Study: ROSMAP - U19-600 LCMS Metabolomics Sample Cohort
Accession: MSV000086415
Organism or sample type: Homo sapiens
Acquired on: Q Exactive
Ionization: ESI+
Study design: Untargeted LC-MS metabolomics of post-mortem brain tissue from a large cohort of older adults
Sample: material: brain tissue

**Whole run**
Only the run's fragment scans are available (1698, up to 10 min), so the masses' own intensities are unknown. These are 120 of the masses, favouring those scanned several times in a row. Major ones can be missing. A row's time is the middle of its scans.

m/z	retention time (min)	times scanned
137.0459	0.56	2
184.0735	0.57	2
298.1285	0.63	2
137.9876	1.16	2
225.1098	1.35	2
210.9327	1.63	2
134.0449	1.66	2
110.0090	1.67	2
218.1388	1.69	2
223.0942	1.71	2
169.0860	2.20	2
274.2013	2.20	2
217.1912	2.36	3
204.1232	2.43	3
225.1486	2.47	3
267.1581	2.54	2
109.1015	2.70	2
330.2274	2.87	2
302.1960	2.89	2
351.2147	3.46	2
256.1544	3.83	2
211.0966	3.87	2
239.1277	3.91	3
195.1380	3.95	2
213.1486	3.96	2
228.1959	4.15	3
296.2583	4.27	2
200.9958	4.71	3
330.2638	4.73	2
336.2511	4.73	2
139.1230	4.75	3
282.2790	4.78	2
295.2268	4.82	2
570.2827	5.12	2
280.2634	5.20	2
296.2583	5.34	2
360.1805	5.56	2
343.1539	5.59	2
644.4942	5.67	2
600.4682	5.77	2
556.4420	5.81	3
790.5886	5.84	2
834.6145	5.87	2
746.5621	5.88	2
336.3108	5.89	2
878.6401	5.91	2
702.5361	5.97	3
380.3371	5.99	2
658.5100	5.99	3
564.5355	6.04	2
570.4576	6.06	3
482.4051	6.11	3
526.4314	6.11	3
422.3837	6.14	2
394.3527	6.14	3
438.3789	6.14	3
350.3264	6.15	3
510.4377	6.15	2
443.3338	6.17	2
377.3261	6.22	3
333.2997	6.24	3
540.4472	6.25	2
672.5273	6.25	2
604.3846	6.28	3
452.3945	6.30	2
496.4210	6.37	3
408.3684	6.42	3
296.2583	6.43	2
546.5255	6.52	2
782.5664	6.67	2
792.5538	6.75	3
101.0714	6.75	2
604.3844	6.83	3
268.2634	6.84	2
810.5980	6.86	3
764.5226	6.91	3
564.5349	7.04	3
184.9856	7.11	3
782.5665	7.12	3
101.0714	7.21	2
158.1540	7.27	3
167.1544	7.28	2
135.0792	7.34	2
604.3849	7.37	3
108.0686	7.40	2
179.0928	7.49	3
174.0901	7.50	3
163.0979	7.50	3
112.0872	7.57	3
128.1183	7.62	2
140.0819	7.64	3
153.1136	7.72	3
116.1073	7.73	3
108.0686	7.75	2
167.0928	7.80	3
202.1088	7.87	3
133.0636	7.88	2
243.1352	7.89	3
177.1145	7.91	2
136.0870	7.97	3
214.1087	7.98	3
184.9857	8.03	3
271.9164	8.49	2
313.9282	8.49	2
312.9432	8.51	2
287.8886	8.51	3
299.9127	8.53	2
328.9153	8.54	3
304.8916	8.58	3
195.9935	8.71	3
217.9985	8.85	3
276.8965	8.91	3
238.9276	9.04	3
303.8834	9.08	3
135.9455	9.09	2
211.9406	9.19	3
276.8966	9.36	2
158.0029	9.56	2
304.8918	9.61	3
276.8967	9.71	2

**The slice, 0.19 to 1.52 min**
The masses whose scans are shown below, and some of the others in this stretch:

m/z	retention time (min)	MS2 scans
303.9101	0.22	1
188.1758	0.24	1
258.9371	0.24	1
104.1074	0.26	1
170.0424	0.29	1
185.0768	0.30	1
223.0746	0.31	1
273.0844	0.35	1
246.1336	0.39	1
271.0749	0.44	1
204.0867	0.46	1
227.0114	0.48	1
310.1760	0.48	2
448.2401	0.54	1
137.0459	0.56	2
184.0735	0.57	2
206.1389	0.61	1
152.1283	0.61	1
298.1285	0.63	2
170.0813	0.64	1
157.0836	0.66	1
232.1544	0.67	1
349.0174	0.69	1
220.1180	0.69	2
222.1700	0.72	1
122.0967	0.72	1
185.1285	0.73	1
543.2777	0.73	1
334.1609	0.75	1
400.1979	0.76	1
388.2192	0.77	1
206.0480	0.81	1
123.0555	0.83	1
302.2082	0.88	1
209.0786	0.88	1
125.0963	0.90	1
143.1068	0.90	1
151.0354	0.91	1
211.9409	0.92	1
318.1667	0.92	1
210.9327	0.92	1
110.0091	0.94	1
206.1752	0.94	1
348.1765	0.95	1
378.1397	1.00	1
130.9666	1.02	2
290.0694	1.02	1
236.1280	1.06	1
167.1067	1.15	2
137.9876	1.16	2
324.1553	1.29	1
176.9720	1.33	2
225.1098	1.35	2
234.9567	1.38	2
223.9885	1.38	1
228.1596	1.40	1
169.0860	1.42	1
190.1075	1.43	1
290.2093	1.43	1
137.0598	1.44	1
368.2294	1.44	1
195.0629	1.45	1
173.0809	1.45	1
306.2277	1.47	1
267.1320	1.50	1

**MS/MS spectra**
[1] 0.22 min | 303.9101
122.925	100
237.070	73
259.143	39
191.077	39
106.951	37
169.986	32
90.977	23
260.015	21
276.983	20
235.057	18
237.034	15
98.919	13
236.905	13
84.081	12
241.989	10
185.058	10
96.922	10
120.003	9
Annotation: Fragments with one fitting formula: 84.081 C5H10N+. No formula scored well. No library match.

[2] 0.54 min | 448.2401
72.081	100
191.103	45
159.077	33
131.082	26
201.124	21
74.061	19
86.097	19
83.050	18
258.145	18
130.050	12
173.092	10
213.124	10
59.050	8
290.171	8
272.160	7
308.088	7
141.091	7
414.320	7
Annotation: Fragments with one fitting formula: 159.077 C6H11N2O3+, 131.082 C5H11N2O2+, 130.050 C5H8NO3+, 86.097 C5H12N+, 83.050 C5H7O+. Commonly read as 86.097 (leucine or isoleucine immonium), though other structures fit. No formula scored well. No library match.

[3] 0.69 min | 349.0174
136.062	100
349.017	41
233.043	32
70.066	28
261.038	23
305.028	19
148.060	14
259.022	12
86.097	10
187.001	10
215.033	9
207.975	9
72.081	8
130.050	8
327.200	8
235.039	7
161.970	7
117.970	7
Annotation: Neutral losses: CO2 to 305.028. Fragments with one fitting formula: 148.060 C5H10NO4+, 136.062 C5H6N5+, 130.050 C5H8NO3+, 86.097 C5H12N+. Commonly read as 136.062 (protonated adenine), though other structures fit. No formula scored well. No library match.

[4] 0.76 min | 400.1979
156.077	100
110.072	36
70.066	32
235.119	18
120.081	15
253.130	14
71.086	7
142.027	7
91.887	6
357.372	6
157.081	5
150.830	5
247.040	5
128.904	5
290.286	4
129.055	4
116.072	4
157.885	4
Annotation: Tentatively NC(Cc1ccccc1)C(=O)N1CCCC1C(=O)NC(Cc1cnc[nH]1)C(=O)O or a related isomer (C20H25N5O4, [M+H]+). Estimated probability 0.59.

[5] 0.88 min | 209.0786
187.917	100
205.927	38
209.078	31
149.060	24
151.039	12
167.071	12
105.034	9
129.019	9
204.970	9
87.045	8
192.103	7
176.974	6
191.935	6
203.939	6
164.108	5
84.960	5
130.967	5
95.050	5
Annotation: Composition C9H14NaO4+; not identified further. This ion alone may not settle the call. Some main peaks are unassigned, so the spectrum may be mixed.

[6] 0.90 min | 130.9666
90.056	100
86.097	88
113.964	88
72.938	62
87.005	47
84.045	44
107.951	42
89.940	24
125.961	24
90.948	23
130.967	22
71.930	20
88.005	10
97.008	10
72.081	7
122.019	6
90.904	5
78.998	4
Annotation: Probably not a sample metabolite as such: iron adduct ion, FeC2H5NO2+. Estimated probability 0.97.

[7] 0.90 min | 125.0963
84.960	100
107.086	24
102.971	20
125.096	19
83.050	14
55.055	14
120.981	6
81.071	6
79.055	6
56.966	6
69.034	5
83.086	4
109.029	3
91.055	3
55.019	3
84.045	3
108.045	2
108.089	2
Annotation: Neutral losses: H2O to 107.086, C3H6 to 83.050. C8H13O+; most likely C8H12O as [M+H]+. No structure assigned. Some main peaks are unassigned, so the spectrum may be mixed.

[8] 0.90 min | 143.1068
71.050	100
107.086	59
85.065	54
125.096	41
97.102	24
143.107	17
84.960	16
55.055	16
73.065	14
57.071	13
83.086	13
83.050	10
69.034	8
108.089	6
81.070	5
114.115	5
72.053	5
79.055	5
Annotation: Neutral losses: H2O to 125.096, 2 H2O to 107.086, CH2O2 to 97.102, C2H4O2 to 83.086. Assigned product ions: 125.096 C8H13O+, 107.086 C8H11+, 85.065 C5H9O+, 71.050 C4H7O+. C8H15O2+; most likely C8H14O2 as [M+H]+. No structure assigned. Estimated probability 0.89.

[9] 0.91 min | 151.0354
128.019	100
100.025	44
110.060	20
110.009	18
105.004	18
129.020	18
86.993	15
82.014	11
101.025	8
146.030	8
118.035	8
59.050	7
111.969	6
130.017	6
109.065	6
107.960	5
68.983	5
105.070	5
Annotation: Probably not a sample metabolite as such: magnesium adduct ion, MgC5H7N2O2+. Estimated probability 0.79.

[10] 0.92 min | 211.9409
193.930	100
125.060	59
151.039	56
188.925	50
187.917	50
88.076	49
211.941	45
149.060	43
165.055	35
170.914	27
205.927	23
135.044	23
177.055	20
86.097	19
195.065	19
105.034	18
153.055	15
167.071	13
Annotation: Reads as inorganic or metal-containing ion. This scan alone may not settle the call. Estimated probability 0.78.

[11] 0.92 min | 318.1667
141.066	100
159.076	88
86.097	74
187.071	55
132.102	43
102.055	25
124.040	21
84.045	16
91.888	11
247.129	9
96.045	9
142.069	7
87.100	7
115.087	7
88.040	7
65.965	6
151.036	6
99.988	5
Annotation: Assigned product ions: 187.071 C7H11N2O4+, 159.076 C6H11N2O3+, 141.066 C6H9N2O2+, 86.097 C5H12N+. Tentatively Gly-Glu-Leu, CC(C)CC(NC(=O)C(CCC(=O)O)NC(=O)CN)C(=O)O or a related isomer (C13H23N3O6, [M+H]+). Estimated probability 0.51. Likely class: Carboxylic acids and derivatives.
Structure candidates for C13H23N3O6 [M+H]+, most likely first: Gly-Glu-Leu, CC(C)CC(NC(=O)C(CCC(=O)O)NC(=O)CN)C(=O)O (0.33); Gly-Glu-Ile, CCC(C)C(NC(=O)C(CCC(=O)O)NC(=O)CN)C(=O)O (0.09); not listed (0.58)

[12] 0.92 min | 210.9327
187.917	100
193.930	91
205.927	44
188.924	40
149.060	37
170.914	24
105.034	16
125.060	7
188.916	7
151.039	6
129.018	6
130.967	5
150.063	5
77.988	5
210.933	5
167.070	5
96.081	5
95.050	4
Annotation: Reads as inorganic or metal-containing ion. Estimated probability 0.80.

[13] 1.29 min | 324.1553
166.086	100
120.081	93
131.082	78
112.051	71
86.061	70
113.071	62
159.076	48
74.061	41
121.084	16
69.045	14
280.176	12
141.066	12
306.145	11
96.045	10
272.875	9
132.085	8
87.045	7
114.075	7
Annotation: Neutral losses: H2O to 306.145. Tentatively Gly-Thr-Phe, CC(O)C(NC(=O)CN)C(=O)NC(Cc1ccccc1)C(=O)O or a related isomer (C15H21N3O5, [M+H]+). Estimated probability 0.58.

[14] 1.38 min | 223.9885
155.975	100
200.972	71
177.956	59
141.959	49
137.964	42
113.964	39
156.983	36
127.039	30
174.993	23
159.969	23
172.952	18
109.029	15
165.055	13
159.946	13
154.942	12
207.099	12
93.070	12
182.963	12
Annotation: Reads as inorganic or metal-containing ion. Estimated probability 0.80.

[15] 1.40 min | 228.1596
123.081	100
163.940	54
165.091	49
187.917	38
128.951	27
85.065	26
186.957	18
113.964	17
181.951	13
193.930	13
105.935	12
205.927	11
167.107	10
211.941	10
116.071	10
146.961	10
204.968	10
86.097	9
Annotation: C12H22NO3+; most likely C12H18O3 as [M+NH4]+. No structure assigned.

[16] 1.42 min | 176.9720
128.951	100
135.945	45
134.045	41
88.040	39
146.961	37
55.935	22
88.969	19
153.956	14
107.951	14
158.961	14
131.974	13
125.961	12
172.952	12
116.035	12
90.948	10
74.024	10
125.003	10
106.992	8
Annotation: Reads as inorganic or metal-containing ion. Estimated probability 0.80.

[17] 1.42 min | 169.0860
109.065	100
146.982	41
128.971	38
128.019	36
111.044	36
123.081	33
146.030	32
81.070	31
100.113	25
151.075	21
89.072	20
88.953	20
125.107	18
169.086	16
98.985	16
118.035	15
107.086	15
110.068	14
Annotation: Neutral losses: H2O to 151.075, CH2O2 to 123.081, C2H4O2 to 109.065. C9H13O3+; most likely C9H12O3 as [M+H]+. No structure assigned.

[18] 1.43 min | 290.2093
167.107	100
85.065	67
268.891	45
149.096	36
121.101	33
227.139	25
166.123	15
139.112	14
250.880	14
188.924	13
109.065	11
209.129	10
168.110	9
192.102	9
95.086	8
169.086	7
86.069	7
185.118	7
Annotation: Fragments with one fitting formula: 166.123 C10H16NO+, 139.112 C9H15O+, 121.101 C9H13+, 109.065 C7H9O+, 85.065 C5H9O+. No formula scored well. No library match.

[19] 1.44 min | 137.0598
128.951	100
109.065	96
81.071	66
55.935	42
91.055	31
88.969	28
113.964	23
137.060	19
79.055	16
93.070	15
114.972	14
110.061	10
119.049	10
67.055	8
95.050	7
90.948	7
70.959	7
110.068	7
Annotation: Neutral losses: H2O to 119.049, CO to 109.065, CO2 to 93.070, CH2O2 to 91.055. Assigned ions: 109.065 C7H9O+, 91.055 C7H7+, 81.071 C6H9+. Composition C8H9O2+; not identified further. Estimated probability 1.00.

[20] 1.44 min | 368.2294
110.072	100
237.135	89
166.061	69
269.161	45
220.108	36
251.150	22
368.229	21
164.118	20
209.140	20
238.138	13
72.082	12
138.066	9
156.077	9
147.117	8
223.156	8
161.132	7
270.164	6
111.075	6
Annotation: Tentatively CC(C)CC(NC(=O)C(Cc1cnc[nH]1)NC(=O)C(N)C(C)C)C(=O)O or a related isomer (C17H29N5O4, [M+H]+). Estimated probability 0.52. Likely class: Polypeptides.
Structure candidates for C17H29N5O4 [M+H]+, most likely first: CCC(C)C(NC(=O)C(Cc1cnc[nH]1)NC(=O)C(N)C(C)C)C(=O)O (0.12); CC(C)CC(NC(=O)C(Cc1cnc[nH]1)NC(=O)C(N)C(C)C)C(=O)O (0.12); not listed (0.76)

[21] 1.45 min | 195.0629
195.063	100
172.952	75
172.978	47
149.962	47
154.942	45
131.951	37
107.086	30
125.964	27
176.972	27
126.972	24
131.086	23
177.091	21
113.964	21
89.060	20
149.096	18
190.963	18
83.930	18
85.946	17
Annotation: Composition C8H12NaO4+; not identified further. This ion alone may not settle the call. Some main peaks are unassigned, so the spectrum may be mixed.

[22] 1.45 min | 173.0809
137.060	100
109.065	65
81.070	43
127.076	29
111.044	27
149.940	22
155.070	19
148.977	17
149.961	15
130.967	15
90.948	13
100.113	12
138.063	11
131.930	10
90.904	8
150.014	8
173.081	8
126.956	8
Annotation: Neutral losses: H2O to 155.070, 2 H2O to 137.060, CH2O2 to 127.076, CH2O2 + H2O to 109.065. C8H13O4+; most likely C8H12O4 as [M+H]+. No structure assigned. Estimated probability 0.81.

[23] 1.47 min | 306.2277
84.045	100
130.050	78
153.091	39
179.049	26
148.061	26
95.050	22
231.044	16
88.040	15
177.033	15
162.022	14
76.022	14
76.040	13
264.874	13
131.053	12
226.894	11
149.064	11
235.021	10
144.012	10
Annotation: Ion formula probably C15H32NO5+. This spectrum alone may not be enough to confirm it. Estimated probability 0.79.

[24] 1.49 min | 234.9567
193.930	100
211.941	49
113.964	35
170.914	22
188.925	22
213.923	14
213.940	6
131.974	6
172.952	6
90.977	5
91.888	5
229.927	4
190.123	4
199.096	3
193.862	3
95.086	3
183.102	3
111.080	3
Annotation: Reads as inorganic or metal-containing ion. Estimated probability 0.80.

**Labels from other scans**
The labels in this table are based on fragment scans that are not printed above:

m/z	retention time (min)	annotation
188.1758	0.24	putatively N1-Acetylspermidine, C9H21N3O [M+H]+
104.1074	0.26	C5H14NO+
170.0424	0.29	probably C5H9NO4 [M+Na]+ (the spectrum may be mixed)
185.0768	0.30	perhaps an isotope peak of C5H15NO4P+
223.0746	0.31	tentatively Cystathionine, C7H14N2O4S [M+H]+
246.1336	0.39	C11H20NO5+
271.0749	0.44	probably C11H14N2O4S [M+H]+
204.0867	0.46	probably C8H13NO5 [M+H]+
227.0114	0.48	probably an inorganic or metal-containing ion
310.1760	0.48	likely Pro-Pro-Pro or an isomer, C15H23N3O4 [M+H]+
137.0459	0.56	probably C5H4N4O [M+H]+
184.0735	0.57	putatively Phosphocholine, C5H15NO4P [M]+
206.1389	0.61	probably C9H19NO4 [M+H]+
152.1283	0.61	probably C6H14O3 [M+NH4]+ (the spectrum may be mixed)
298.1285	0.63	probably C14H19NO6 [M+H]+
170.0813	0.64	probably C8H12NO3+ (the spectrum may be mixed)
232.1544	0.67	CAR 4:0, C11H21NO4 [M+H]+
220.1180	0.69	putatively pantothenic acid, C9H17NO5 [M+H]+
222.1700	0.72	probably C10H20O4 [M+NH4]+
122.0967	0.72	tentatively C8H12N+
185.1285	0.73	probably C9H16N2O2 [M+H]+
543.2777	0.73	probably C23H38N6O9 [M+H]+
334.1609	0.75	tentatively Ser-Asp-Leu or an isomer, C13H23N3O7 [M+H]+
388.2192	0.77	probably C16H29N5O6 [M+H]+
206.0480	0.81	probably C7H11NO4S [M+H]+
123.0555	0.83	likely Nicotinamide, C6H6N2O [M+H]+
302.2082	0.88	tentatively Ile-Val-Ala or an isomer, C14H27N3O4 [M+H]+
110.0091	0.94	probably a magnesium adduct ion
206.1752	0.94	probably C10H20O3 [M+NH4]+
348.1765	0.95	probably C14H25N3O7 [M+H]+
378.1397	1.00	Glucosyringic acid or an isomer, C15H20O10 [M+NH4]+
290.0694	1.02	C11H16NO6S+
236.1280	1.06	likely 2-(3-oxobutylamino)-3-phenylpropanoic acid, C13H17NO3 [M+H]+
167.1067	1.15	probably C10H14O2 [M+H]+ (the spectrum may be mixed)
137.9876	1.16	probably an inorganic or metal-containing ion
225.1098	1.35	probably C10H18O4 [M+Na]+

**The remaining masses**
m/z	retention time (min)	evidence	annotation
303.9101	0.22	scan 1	unknown
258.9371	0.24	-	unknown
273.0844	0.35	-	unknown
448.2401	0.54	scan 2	unknown
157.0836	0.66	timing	probably [M+Na]+ of the molecule that gives 152.1283 (C6H14O3)
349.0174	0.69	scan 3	unknown
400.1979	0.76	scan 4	tentatively NC(Cc1ccccc1)C(=O)N1CCCC1C(=O)NC(Cc1cnc[nH]1)C(=O)O or an isomer, C20H25N5O4 [M+H]+
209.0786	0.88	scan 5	probably C9H14NaO4+ (the spectrum may be mixed)
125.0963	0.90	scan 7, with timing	probably [M+H-H2O]+ of the molecule that gives 143.1068 (C8H14O2)
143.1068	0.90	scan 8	probably C8H14O2 [M+H]+
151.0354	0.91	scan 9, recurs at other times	probably a magnesium adduct ion (perhaps background, or a peak's tail)
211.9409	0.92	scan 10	probably an inorganic or metal-containing ion
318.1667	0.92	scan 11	tentatively Gly-Glu-Leu or an isomer, C13H23N3O6 [M+H]+
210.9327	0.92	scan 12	probably an inorganic or metal-containing ion
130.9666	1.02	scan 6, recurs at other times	probably an iron adduct ion (perhaps background, or a peak's tail)
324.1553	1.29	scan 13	tentatively Gly-Thr-Phe or an isomer, C15H21N3O5 [M+H]+
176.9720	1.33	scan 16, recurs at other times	probably an inorganic or metal-containing ion (perhaps background, or a peak's tail)
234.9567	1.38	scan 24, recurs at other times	probably an inorganic or metal-containing ion (perhaps background, or a peak's tail)
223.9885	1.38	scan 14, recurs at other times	probably an inorganic or metal-containing ion (perhaps background, or a peak's tail)
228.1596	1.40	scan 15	probably C12H18O3 [M+NH4]+
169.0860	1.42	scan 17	probably C9H12O3 [M+H]+
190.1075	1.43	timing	probably [M+NH4]+ of the molecule that gives 173.0809 (C8H12O4)
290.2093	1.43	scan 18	unknown
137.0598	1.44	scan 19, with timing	probably [M+H-2H2O]+ of the molecule that gives 173.0809 (C8H12O4)
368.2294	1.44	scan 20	tentatively CC(C)CC(NC(=O)C(Cc1cnc[nH]1)NC(=O)C(N)C(C)C)C(=O)O or an isomer, C17H29N5O4 [M+H]+
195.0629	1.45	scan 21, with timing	probably [M+Na]+ of the molecule that gives 173.0809 (C8H12O4)
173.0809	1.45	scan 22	probably C8H12O4 [M+H]+
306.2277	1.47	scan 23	tentatively C15H32NO5+
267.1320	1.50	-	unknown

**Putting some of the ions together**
- At 0.61 min, 2 masses probably come from one molecule, C6H14O3: 152.1283 [M+NH4]+ and 157.0836 [M+Na]+.
- At 0.90 min, 2 masses probably come from one molecule, C8H14O2: 143.1068 [M+H]+ and 125.0963 [M+H-H2O]+.
- At 1.45 min, 4 masses probably come from one molecule, C8H12O4: 173.0809 [M+H]+, 195.0629 [M+Na]+, 190.1075 [M+NH4]+ and 137.0598 [M+H-2H2O]+.